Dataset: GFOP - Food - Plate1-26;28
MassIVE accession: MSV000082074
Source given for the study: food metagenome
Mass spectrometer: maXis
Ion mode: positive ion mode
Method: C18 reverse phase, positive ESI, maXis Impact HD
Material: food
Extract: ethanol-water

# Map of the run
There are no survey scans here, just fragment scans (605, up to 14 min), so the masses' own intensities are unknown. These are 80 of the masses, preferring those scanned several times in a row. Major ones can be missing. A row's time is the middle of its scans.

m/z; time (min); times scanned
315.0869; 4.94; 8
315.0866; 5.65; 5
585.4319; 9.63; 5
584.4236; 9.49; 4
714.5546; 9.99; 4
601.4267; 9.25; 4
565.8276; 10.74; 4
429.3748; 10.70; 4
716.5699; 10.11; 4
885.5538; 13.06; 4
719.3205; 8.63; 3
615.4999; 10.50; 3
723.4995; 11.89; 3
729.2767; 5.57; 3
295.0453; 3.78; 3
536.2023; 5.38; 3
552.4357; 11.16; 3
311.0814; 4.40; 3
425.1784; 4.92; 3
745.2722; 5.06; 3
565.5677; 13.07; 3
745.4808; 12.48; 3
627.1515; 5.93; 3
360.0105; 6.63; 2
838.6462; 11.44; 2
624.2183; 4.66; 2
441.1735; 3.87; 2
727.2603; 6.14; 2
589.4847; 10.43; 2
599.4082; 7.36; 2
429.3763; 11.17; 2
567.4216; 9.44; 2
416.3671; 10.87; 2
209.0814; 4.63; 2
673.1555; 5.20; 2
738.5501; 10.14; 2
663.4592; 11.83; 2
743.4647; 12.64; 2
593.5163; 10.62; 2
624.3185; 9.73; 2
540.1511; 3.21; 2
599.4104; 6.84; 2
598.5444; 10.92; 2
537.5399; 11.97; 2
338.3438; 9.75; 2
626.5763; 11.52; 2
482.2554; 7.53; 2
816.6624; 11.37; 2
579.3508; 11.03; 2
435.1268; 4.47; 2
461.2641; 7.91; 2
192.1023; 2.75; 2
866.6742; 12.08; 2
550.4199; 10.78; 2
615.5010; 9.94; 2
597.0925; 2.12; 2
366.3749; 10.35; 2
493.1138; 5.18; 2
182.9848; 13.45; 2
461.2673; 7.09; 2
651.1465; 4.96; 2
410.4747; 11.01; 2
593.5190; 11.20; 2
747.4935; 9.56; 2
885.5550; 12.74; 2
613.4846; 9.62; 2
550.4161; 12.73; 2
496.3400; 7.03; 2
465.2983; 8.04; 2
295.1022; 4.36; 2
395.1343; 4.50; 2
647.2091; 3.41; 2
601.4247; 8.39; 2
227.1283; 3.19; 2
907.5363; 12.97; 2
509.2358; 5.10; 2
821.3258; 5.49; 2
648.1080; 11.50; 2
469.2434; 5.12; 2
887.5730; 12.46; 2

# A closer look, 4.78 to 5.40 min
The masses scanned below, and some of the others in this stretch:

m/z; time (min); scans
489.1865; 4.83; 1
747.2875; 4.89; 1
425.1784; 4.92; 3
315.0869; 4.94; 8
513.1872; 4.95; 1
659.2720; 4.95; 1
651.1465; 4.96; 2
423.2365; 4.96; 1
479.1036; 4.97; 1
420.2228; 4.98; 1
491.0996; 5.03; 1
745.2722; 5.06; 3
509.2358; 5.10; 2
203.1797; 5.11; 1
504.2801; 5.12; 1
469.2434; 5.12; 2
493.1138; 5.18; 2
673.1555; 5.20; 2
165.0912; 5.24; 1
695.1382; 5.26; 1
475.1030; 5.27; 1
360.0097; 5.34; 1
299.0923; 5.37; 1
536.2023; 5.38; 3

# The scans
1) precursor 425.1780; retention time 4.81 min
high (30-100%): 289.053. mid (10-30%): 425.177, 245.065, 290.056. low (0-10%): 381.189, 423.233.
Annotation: C19H30NaO9+; most likely C19H30O9 as [M+Na]+. No structure assigned. (p = 0.98)

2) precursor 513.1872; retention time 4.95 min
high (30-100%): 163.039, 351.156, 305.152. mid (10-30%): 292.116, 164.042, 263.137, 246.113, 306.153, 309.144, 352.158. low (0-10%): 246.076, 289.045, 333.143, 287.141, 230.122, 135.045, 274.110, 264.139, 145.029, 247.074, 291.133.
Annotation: Peaks explained: 351.156 C17H23N2O6+, 246.113 C14H16NO3+, 163.039 C9H7O3+. C26H29N2O9+; most likely C26H28N2O9 as [M+H]+. No structure assigned. (p = 0.88) Likely class: Carboxylic acids and derivatives.

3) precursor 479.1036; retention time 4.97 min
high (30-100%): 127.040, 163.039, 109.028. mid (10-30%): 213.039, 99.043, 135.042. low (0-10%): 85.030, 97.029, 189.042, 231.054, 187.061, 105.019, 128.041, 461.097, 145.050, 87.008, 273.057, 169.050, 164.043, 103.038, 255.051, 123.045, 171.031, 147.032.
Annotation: Fragments with one fitting formula: 145.050 C7H5N4+, 127.040 C6H7O3+, 105.019 C3H5O4+, 97.029 C5H5O2+, 87.008 C3H3O3+.

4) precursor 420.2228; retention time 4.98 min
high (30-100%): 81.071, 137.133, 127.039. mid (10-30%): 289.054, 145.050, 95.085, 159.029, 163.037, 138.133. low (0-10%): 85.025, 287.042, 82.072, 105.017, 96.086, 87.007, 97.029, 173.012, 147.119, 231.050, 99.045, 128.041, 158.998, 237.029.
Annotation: Comes out with scan 1, and the two masses fit one molecule, C19H30O9, as [M+Na]+ there and [M+NH4]+ here. The ion is then C19H34NO9+.

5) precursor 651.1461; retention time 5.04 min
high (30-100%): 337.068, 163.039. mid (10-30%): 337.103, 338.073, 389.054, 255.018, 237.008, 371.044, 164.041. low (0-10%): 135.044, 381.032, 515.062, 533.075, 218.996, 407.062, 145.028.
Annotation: Best ion formula, uncertain: C34H28NaO12+. Another ion of the same compound would help confirm this. (p = 0.87)

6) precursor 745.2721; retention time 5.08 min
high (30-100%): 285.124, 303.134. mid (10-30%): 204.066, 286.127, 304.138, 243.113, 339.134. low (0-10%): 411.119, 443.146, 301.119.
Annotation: C38H41N4O12+; most likely C38H40N4O12 as [M+H]+. No structure assigned. (p = 0.81). Likely class: Tetrapyrroles and derivatives.
Candidates for C38H40N4O12 [M+H]+, with the chance of each: COC(=O)C1C(=O)c2c([nH]c(Cc3[nH]c(C=O)c(C)c3CCOC(=O)CC(=O)O)c2C)C1c1[nH]c(C=C2NC(=O)C(C3CO3)=C2C)c(C)c1CCC(=O)O (in silico) (0.19) | none of these (0.81)

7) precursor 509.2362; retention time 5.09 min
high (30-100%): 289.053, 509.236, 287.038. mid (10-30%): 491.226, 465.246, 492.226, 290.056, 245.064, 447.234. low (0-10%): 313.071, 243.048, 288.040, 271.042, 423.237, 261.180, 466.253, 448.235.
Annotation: C24H38NaO10+; most likely C24H38O10 as [M+Na]+. No structure assigned. (p = 0.93)

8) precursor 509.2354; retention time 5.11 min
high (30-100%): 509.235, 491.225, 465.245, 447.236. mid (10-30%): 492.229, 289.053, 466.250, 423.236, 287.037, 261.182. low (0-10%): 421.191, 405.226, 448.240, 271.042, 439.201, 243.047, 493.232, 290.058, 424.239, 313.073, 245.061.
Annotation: Losses from the precursor: H2O to 491.225, CO2 to 465.245, C3H2O3 to 423.236. Assigned ions: 491.225 C24H36NaO9+, 465.245 C23H38NaO8+. Best ion formula, uncertain: C24H38NaO10+. (p = 0.67)

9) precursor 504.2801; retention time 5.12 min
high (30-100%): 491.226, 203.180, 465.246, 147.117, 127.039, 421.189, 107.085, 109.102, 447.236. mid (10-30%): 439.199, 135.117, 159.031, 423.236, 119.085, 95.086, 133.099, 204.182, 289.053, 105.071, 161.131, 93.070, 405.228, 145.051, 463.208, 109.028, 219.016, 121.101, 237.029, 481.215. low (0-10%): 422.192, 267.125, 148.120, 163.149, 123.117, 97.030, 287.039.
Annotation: Appears at about the same time as scan 7, and together they fit one molecule, C24H38O10, as [M+Na]+ there and [M+NH4]+ here. The ion is then C24H42NO10+.

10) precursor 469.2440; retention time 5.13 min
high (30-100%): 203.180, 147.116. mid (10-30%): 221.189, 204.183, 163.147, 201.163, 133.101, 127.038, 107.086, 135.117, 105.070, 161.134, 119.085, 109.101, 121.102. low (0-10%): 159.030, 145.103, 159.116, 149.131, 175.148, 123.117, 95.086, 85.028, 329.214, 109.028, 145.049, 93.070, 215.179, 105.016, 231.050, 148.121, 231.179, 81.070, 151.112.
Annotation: Ion formula C24H37O9+; adduct and structure open. (p = 0.99)

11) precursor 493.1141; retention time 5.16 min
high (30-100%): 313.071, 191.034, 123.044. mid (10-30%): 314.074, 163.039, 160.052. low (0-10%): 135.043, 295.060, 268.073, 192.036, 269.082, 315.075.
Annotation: C26H21O10+; most likely C26H20O10 as [M+H]+. No structure assigned. (p = 0.79).
Candidates for C26H20O10 [M+H]+, with the chance of each: O=C(O)C=Cc1ccc2c(c1)OC(c1ccc(O)c(O)c1)C(c1cc(O)c(O)cc1C=CC(=O)O)O2 (0.09) | O=C(O)C=Cc1ccc2c(c1)OC(c1cc(O)c(O)cc1C=CC(=O)O)C(c1ccc(O)c(O)c1)O2 (0.08) | none of these (0.83)

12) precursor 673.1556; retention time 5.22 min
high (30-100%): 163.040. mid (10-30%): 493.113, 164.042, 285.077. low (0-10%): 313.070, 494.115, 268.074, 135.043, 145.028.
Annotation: C35H29O14+; most likely C35H28O14 as [M+H]+. No structure assigned. (p = 0.92).
Candidates for C35H28O14 [M+H]+, with the chance of each: O=C(C=Cc1ccc(O)c(O)c1)OC(Cc1ccc(O)c2c1C(C(=O)OC=Cc1ccc(O)c(O)c1)C(c1ccc(O)c(O)c1)O2)C(=O)O (in silico) (0.11) | none of these (0.89)

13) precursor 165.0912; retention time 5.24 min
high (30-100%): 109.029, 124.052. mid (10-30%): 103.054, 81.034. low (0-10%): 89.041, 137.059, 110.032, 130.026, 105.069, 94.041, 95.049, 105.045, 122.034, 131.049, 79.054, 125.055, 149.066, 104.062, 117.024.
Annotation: Losses from the precursor: C4H8 to 109.029. Assigned product ions: 131.049 C9H7O+, 109.029 C6H5O2+, 105.069 C8H9+, 103.054 C8H7+, 95.049 C6H7O+, 81.034 C5H5O+. Ion formula C10H13O2+; adduct and structure open. (p = 1.00)

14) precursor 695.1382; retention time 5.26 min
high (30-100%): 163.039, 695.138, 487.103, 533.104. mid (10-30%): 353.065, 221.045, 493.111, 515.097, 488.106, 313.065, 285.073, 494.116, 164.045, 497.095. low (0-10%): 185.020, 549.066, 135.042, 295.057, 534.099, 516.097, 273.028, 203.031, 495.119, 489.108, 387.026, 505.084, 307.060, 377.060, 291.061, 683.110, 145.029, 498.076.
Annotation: Elutes with scan 12, and the two masses fit one molecule, C35H28O14, as [M+H]+ there and [M+Na]+ here. That would make the ion C35H28NaO14+.

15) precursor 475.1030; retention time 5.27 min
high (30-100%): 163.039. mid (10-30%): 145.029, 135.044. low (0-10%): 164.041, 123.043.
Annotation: C26H19O9+; most likely C26H18O9 as [M+H]+. No structure assigned. (p = 0.71)

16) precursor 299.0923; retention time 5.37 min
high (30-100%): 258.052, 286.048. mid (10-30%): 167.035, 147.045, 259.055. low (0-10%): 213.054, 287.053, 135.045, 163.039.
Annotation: Best ion formula, uncertain: C17H15O5+. (p = 0.56)

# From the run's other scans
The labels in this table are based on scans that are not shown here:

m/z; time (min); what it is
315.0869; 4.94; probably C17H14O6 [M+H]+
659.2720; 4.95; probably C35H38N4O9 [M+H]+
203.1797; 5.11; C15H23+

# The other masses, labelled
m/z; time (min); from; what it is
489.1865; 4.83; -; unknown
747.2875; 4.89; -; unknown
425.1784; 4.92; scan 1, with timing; probably [M+Na]+ of the molecule that gives 420.2228 (C19H30O9)
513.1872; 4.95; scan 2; probably C26H28N2O9 [M+H]+
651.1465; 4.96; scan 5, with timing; probably [2M+Na]+ of the molecule that gives 315.0869 (C17H14O6)
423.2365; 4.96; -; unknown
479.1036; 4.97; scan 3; unknown
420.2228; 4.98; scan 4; probably C19H30O9 [M+NH4]+
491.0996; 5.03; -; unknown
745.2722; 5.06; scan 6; probably C38H40N4O12 [M+H]+
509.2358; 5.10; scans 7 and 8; probably C24H38O10 [M+Na]+
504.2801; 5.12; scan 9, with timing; probably [M+NH4]+ of the molecule that gives 509.2358 (C24H38O10)
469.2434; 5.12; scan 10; C24H37O9+
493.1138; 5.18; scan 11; probably C26H20O10 [M+H]+
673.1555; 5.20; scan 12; probably C35H28O14 [M+H]+
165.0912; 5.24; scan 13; C10H13O2+
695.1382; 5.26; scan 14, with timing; probably [M+Na]+ of the molecule that gives 673.1555 (C35H28O14)
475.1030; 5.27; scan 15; probably C26H18O9 [M+H]+
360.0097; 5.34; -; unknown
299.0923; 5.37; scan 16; tentatively C17H15O5+
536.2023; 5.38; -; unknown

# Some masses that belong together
- At 4.94 min, 2 masses probably come from one molecule, C17H14O6: 315.0869 [M+H]+ and 651.1465 [2M+Na]+.
- At 4.98 min, 2 masses probably come from one molecule, C19H30O9: 420.2228 [M+NH4]+ and 425.1784 [M+Na]+.
- At 5.10 min, 2 masses probably come from one molecule, C24H38O10: 509.2358 [M+Na]+ and 504.2801 [M+NH4]+.
- At 5.20 min, 2 masses probably come from one molecule, C35H28O14: 673.1555 [M+H]+ and 695.1382 [M+Na]+.